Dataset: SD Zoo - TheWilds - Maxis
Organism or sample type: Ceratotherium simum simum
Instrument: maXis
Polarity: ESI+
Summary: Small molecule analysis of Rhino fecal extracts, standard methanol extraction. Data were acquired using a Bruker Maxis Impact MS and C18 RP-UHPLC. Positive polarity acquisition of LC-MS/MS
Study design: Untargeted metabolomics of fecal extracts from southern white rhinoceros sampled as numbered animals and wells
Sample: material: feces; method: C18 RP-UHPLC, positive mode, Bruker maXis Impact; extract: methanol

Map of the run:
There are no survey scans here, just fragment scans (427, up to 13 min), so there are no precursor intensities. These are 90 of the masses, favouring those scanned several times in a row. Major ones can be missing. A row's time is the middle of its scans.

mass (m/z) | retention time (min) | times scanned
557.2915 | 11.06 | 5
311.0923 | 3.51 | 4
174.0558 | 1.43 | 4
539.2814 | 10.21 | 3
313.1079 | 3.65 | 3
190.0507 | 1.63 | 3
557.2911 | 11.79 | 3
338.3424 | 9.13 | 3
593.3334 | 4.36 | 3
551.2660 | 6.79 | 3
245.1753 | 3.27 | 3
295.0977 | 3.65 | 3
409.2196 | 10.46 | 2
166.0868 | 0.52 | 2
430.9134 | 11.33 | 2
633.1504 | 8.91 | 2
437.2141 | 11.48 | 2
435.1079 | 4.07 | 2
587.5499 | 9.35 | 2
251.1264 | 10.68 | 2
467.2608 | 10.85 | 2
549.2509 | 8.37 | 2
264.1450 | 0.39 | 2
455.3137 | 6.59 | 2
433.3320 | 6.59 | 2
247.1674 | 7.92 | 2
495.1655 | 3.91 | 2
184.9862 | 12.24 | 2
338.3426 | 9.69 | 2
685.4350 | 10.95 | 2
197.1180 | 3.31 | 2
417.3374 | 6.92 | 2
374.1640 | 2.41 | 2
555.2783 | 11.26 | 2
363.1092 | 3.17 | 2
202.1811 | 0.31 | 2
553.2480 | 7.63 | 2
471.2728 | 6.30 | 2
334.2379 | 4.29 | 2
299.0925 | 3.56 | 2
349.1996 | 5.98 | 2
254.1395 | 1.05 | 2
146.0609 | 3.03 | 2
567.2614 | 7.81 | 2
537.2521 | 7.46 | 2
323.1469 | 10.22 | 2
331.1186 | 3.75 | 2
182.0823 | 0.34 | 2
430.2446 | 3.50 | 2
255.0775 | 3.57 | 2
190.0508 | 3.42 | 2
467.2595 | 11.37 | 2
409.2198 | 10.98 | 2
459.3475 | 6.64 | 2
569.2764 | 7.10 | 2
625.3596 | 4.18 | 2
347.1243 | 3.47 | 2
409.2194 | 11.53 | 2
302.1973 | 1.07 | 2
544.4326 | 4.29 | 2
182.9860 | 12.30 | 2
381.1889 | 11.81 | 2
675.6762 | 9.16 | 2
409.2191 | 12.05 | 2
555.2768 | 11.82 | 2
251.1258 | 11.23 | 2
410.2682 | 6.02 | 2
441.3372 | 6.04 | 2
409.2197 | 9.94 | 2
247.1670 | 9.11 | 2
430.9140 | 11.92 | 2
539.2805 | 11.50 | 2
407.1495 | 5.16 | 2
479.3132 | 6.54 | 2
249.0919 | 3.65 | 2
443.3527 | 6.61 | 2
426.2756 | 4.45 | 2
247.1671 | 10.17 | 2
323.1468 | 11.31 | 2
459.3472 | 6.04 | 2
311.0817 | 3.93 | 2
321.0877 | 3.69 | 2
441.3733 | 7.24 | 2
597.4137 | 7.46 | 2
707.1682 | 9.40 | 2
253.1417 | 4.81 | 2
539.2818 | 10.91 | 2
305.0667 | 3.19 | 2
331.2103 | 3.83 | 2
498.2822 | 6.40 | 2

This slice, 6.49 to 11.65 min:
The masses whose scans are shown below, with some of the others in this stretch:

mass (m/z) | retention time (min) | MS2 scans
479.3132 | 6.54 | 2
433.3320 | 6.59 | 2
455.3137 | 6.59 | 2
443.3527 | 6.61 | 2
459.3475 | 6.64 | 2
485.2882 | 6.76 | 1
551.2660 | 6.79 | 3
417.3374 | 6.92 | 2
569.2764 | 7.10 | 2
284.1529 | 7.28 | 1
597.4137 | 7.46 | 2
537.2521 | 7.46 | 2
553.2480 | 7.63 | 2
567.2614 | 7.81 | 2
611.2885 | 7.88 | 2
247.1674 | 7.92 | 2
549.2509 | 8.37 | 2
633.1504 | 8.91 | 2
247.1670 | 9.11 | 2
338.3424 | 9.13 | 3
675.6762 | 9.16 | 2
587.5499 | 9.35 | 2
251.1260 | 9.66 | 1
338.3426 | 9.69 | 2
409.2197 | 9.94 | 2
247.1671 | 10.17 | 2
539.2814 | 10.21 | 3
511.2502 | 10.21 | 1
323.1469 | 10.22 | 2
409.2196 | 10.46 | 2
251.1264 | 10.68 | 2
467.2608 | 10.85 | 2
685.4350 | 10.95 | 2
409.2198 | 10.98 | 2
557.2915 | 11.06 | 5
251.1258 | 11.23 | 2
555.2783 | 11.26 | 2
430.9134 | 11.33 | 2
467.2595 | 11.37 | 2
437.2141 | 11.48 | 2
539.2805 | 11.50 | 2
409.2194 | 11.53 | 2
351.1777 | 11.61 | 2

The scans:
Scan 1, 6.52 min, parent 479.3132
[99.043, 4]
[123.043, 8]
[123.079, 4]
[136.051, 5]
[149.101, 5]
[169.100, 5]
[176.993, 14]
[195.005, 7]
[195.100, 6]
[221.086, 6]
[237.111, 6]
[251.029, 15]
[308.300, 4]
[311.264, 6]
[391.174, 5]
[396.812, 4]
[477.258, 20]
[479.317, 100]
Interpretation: Tentative composition C29H44NaO4+. This ion alone may not settle the call.

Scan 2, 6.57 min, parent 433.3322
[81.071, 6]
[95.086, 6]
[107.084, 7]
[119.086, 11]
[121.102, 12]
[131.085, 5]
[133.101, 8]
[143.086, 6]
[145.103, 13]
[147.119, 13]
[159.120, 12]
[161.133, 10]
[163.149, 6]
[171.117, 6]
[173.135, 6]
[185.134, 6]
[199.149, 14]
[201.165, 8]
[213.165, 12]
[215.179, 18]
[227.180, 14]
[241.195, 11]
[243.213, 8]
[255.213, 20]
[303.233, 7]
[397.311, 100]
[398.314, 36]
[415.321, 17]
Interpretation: [M+H-H2O]+ of C27H46O5; probably trihydroxycholestanoic acid, CC(CCCC(C)C1CCC2C3C(O)CC4CC(O)CCC4(C)C3CC(O)C12C)C(=O)O or a near isomer. (p = 0.84). Class: Steroids and steroid derivatives.
Structure candidates, most likely first: trihydroxycholestanoic acid, CC(CCCC(C)C1CCC2C3C(O)CC4CC(O)CCC4(C)C3CC(O)C12C)C(=O)O as [M+H-H2O]+ (0.13) | 3beta,7alpha-Dihydroxy-5-cholestenoate, CC(CCCC(C)C1CCC2C3C(O)C=C4CC(O)CCC4(C)C3CCC12C)C(=O)O as [M+H]+ (0.04) | 3beta,4beta-dihydroxycholest-5-en-26-oate, CC(CCCC(C)C1CCC2C3CC=C4C(O)C(O)CCC4(C)C3CCC12C)C(=O)O as [M+H]+ (0.04) | other (0.79)
Peak assignments: 81.071 = C6H9+ | 95.086 = C7H11+ | 119.086 = C9H11+ | 121.102 = C9H13+ | 133.101 = C10H13+ | 143.086 = C11H11+ | 145.103 = C11H13+ | 161.133 = C12H17+ | 163.149 = C12H19+ | 171.117 = C13H15+ | 173.135 = C13H17+ | 185.134 = C14H17+ | 199.149 = C15H19+ | 201.165 = C15H21+ | 213.165 = C16H21+ | 215.179 = C16H23+ | 227.180 = C17H23+ | 241.195 = C18H25+ | 243.213 = C18H27+ | 255.213 = C19H27+ | 303.233 = C20H31O2+ | 397.311 = C27H41O2+ | 415.321 = C27H43O3+

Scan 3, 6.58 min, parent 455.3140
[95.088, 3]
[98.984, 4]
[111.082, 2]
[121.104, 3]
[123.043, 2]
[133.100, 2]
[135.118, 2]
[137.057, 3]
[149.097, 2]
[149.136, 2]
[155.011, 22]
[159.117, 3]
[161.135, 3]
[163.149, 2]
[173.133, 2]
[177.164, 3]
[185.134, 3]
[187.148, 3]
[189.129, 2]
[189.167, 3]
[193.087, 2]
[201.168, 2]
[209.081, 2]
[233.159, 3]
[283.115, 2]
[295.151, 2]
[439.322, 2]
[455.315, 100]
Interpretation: Tentative composition C27H44NaO4+. This scan alone may not settle the call. (p = 0.68).
Structure candidates for C27H44O4 [M+Na]+, most likely first: Calcitetrol, C=C1C(=CC=C2CCCC3(C)C2CCC3C(C)CCC(O)C(C)(C)O)CC(O)CC1O (0.14) | other (0.86)
Peak assignments: 111.082 = C7H11O+ | 135.118 = C10H15+ | 137.057 = C6H10NaO2+ | 149.097 = C10H13O+ | 163.149 = C12H19+ | 173.133 = C13H17+ | 177.164 = C13H21+ | 185.134 = C14H17+ | 189.129 = C13H17O+ | 189.167 = C14H21+ | 193.087 = C11H13O3+ | 455.315 = C27H44NaO4+ (precursor)

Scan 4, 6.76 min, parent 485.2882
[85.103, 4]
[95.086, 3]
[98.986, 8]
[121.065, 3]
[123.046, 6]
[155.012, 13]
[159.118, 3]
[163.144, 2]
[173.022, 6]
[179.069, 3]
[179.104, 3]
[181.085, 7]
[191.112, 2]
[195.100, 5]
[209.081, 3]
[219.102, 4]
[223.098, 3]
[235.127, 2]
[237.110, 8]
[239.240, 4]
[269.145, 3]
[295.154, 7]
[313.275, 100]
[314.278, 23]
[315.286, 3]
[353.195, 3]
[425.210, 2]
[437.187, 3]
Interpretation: Probably LPG 16:0, C22H45O9P, as [M+H]+. (p = 0.83).
Peak assignments: 98.986 = H4O4P+ | 155.012 = C3H8O5P+ | 173.022 = C3H10O6P+ | 181.085 = C10H13O3+ | 239.240 = C16H31O+ | 313.275 = C19H37O3+

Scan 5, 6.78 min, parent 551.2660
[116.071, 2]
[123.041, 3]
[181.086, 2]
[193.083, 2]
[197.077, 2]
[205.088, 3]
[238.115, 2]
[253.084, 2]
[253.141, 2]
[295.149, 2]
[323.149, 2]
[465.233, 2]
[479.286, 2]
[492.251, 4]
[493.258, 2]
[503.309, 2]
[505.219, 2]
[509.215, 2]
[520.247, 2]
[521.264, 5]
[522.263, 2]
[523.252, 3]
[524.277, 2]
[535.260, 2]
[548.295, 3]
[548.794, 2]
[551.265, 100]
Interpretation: Tentative composition C33H35N4O4+. This scan alone may not settle the call.

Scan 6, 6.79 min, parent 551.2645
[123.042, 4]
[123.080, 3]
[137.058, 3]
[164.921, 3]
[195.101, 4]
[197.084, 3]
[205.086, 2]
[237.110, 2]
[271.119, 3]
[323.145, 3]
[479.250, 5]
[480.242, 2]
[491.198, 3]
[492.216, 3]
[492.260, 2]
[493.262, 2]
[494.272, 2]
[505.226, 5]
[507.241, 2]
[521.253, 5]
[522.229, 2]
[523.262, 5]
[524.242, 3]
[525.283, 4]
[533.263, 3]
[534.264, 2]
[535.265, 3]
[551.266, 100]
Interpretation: Tentative composition C33H35N4O4+. This scan alone may not settle the call. (p = 0.72).
Peak assignments: 137.058 = C3H9N2O4+ | 271.119 = C14H15N4O2+ | 323.145 = C24H19O+ | 479.250 = C30H31N4O2+ | 491.198 = C31H27N2O4+ | 492.216 = C32H30NO4+ | 493.262 = C31H33N4O2+ | 505.226 = C31H29N4O3+ | 507.241 = C31H31N4O3+ | 521.253 = C32H33N4O3+ | 533.263 = C33H33N4O3+ | 551.266 = C33H35N4O4+ (precursor)

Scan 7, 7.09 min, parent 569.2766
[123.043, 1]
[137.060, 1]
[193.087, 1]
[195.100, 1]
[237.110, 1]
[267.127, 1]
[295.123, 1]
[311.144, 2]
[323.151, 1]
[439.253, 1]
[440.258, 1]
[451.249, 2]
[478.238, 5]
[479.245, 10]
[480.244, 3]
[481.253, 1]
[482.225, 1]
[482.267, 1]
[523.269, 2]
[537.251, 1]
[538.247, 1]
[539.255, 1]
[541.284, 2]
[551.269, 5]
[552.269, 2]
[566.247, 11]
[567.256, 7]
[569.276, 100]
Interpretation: Tentative composition C33H37N4O5+. This scan alone may not settle the call. (p = 0.69).
Peak assignments: 137.060 = C8H9O2+ | 193.087 = C11H13O3+ | 195.100 = C6H15N2O5+ | 323.151 = C18H19N4O2+ | 479.245 = C30H31N4O2+ | 481.253 = C31H33N2O3+ | 523.269 = C32H35N4O3+ | 537.251 = C32H33N4O4+ | 541.284 = C32H37N4O4+ | 551.269 = C33H35N4O4+ | 569.276 = C33H37N4O5+ (precursor)

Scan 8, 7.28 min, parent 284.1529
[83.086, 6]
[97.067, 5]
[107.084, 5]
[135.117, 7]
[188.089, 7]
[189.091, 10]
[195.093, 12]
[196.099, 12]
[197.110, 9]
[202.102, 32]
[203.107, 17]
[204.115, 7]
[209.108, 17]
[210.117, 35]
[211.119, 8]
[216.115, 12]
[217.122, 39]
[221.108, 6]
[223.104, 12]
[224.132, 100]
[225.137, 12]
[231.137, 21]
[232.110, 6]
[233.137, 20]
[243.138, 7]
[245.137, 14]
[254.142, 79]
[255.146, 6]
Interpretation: Losses from the precursor: CH2O to 254.142, C2H4O2 to 224.132. Low-mass fragments fit 83.086 C6H11+.

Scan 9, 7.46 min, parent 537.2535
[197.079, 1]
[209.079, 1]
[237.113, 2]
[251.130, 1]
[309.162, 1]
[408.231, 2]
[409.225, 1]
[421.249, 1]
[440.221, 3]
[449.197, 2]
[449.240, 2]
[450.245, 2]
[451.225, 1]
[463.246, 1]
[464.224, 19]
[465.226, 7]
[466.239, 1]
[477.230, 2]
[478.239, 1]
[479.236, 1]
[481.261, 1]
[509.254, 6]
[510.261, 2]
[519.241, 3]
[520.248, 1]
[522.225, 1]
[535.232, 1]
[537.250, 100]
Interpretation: Ion C32H33N4O4+, likely [M+H]+ of C32H32N4O4; structure open. (p = 0.77). Class: Tetrapyrroles and derivatives.
Structure candidates for C32H32N4O4 [M+H]+, most likely first: C=Cc1c(C)c2cc3nc(cc4[nH]c(cc5nc(cc1[nH]2)C(C)=C5CC)c(C)c4C(=O)O)C(CCC(=O)O)=C3C (0.10) | CCC1=C(C)C2=CC3=NC(=CC4=NC(=CC5=NC(=CC1=N2)C(C)=C5)C(C)=C4CCC(=O)O)C(CCC(=O)O)=C3C (0.06) | other (0.84)
Peak assignments: 309.162 = C19H21N2O2+ | 440.221 = C29H30NO3+ | 449.197 = C28H25N4O2+ | 449.240 = C29H29N4O+ | 464.224 = C31H30NO3+ | 466.239 = C31H32NO3+ | 477.230 = C30H29N4O2+ | 479.236 = C31H31N2O3+ | 481.261 = C30H33N4O2+ | 509.254 = C31H33N4O3+ | 519.241 = C32H31N4O3+ | 537.250 = C32H33N4O4+ (precursor)

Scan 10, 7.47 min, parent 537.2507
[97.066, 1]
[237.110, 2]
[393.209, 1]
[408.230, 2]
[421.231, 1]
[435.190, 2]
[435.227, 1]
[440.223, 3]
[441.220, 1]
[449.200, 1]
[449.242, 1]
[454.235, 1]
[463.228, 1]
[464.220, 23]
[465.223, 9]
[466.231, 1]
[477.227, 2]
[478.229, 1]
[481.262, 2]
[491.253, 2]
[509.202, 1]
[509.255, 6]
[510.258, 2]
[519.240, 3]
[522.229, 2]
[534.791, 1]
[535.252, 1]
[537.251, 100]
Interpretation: Ion C32H33N4O4+, likely [M+H]+ of C32H32N4O4; structure open. (p = 0.79). Class: Tetrapyrroles and derivatives.
Structure candidates for C32H32N4O4 [M+H]+, most likely first: C=Cc1c(C)c2cc3nc(cc4[nH]c(cc5nc(cc1[nH]2)C(C)=C5CC)c(C)c4C(=O)O)C(CCC(=O)O)=C3C (0.10) | CCC1=C(C)C2=CC3=NC(=CC4=NC(=CC5=NC(=CC1=N2)C(C)=C5)C(C)=C4CCC(=O)O)C(CCC(=O)O)=C3C (0.06) | other (0.84)
Peak assignments: 97.066 = C6H9O+ | 440.223 = C29H30NO3+ | 449.200 = C28H25N4O2+ | 477.227 = C30H29N4O2+ | 481.262 = C30H33N4O2+ | 509.255 = C31H33N4O3+ | 519.240 = C32H31N4O3+ | 537.251 = C32H33N4O4+ (precursor)

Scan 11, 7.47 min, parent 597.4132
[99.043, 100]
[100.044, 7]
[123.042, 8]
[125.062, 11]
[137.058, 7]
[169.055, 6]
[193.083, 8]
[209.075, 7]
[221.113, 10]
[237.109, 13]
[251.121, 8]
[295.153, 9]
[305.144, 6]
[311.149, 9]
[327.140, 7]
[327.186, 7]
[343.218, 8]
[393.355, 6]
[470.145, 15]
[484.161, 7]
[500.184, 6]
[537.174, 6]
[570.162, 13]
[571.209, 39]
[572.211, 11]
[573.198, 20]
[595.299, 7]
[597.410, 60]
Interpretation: Low-mass fragments fit 125.062 C7H9O2+.

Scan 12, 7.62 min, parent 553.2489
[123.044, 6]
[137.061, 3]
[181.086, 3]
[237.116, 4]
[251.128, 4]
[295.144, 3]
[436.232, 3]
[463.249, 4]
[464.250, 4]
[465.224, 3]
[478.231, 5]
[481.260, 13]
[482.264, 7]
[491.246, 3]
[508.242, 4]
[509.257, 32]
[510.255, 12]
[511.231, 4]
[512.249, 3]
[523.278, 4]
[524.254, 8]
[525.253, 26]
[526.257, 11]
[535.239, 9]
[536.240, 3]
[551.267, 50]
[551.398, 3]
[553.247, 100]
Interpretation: Losses from the precursor: H2O to 535.239, CO to 525.253, CO2 to 509.257.

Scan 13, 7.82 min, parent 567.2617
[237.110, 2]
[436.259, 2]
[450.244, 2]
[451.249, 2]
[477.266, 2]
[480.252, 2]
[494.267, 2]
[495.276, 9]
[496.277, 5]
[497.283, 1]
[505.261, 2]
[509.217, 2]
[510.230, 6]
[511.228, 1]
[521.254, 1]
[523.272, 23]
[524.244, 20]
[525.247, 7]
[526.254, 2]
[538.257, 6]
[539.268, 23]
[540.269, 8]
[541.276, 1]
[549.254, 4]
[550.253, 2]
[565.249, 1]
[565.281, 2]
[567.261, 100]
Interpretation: Losses from the precursor: H2O to 549.254, CO to 539.268, CO2 to 523.272. Candidate ion formulas, none certain: C30H40NaO9+ 0.16.

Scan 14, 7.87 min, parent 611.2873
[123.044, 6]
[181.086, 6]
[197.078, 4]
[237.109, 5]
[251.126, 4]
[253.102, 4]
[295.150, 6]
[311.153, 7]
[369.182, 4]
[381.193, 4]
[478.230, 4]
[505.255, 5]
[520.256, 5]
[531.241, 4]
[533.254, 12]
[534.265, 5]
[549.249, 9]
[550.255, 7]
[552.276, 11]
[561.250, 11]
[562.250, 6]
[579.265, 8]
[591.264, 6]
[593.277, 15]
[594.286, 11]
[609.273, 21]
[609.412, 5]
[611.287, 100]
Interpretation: Tentative composition C35H39N4O6+. (p = 0.56). Class: Tetrapyrroles and derivatives.
Structure candidates for C35H38N4O6 [M+H]+, most likely first: CCc1c2[nH]c(c1C)C=C1NC(=C3c4[nH]c(c(C)c4C(=O)C3C(=O)OC)C=c3[nH]c(c(C=O)c3CC)=C2)C(CCC(=O)O)C1C (0.14) | other (0.86)
Peak assignments: 181.086 = C10H13O3+ | 197.078 = C5H13N2O6+ | 251.126 = C9H19N2O6+ | 253.102 = C20H13+ | 295.150 = C23H19+ | 381.193 = C21H25N4O3+ | 505.255 = C33H33N2O3+ | 520.256 = C34H34NO4+ | 531.241 = C33H31N4O3+ | 549.249 = C33H33N4O4+ | 561.250 = C34H33N4O4+ | 579.265 = C34H35N4O5+ | 593.277 = C35H37N4O5+ | 611.287 = C35H39N4O6+ (precursor)

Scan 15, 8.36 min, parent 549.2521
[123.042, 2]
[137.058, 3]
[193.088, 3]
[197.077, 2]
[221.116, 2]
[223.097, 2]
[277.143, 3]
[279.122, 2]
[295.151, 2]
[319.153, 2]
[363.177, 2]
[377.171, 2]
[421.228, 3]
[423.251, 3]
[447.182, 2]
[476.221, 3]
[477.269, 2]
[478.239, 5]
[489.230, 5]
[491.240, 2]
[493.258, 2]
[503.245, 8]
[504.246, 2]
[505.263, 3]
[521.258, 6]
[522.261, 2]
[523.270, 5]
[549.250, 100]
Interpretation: Losses from the precursor: CO to 521.258, CO2 to 505.263, C2H4O2 to 489.230.

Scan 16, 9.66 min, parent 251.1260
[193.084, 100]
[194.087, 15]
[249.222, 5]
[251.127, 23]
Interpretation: Tentative composition C12H20NaO4+. (p = 0.88).
Peak assignments: 193.084 = C9H14NaO3+ | 251.127 = C12H20NaO4+ (precursor)

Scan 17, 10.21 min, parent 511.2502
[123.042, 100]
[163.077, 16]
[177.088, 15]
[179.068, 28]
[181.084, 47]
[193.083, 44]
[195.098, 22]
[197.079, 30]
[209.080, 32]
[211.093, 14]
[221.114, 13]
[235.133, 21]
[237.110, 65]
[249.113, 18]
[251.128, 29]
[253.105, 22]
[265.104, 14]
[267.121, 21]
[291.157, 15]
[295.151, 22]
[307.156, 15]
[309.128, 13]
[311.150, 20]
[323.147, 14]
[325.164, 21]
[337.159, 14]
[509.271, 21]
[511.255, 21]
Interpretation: Tentative composition C22H35N6O8+. This spectrum alone may not be enough to confirm it. (p = 0.62).
Structure candidates for C22H34N6O8 [M+H]+, most likely first: CC(NC(=O)C1CCCN1C(=O)CNC(=O)C1CC(O)CN1C(=O)C1CCCN1C(=O)CN)C(=O)O (0.39) | other (0.61)
Peak assignments: 163.077 = C10H11O2+ | 211.093 = C6H15N2O6+ | 221.114 = C8H17N2O5+ | 337.159 = C20H21N2O3+ | 511.255 = C22H35N6O8+ (precursor)

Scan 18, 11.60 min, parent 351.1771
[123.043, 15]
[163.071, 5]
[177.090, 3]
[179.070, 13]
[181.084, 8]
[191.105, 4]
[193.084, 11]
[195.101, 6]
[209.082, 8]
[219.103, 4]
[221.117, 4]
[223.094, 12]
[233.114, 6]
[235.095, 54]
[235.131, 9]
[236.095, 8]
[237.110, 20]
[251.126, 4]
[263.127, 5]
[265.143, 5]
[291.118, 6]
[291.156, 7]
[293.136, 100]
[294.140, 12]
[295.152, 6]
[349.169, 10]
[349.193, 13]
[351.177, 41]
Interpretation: Ion C17H28NaO6+, likely [M+Na]+ of C17H28O6; structure open. (p = 0.84).
Peak assignments: 181.084 = C8H14NaO3+ | 193.084 = C9H14NaO3+ | 223.094 = C10H16NaO4+ | 233.114 = C12H18NaO3+ | 235.095 = C11H16NaO4+ | 235.131 = C12H20NaO3+ | 251.126 = C12H20NaO4+ | 263.127 = C13H20NaO4+ | 291.156 = C15H24NaO4+ | 293.136 = C14H22NaO5+ | 295.152 = C14H24NaO5+ | 351.177 = C17H28NaO6+ (precursor)

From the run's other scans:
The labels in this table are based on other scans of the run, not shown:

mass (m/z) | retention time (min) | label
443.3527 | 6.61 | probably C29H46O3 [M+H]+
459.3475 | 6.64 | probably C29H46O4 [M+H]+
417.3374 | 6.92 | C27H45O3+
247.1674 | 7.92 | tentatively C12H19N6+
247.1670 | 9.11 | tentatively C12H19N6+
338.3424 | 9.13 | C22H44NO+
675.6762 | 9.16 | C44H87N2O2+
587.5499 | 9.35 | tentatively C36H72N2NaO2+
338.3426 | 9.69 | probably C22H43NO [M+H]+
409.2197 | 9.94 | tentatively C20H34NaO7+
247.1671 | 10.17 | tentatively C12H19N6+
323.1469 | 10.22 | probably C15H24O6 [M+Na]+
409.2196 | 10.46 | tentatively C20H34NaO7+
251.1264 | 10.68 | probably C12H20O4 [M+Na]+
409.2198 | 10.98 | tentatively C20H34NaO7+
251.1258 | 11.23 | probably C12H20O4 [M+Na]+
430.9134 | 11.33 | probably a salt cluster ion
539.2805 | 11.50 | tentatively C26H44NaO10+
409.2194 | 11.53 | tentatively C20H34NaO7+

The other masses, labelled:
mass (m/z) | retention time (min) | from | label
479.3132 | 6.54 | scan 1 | tentatively C29H44NaO4+
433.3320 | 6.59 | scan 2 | likely trihydroxycholestanoic acid or an isomer, C27H46O5 [M+H-H2O]+
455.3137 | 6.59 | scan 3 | tentatively C27H44NaO4+
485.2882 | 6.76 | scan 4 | likely LPG 16:0, C22H45O9P [M+H]+
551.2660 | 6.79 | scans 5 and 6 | tentatively C33H35N4O4+
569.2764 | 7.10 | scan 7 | tentatively C33H37N4O5+
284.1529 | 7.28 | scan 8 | unknown
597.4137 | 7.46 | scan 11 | unknown
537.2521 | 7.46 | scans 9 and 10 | probably C32H32N4O4 [M+H]+
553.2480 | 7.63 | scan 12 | unknown
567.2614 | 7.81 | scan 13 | unknown
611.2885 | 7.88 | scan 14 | tentatively C35H39N4O6+
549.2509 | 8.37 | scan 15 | unknown
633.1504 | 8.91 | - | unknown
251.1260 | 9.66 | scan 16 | tentatively C12H20NaO4+
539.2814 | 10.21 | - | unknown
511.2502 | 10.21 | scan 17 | tentatively C22H35N6O8+
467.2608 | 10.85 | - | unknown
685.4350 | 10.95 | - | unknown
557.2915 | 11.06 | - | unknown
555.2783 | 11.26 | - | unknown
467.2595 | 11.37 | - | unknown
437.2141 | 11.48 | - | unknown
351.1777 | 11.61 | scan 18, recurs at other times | probably C17H28O6 [M+Na]+ (perhaps background, or a peak's tail)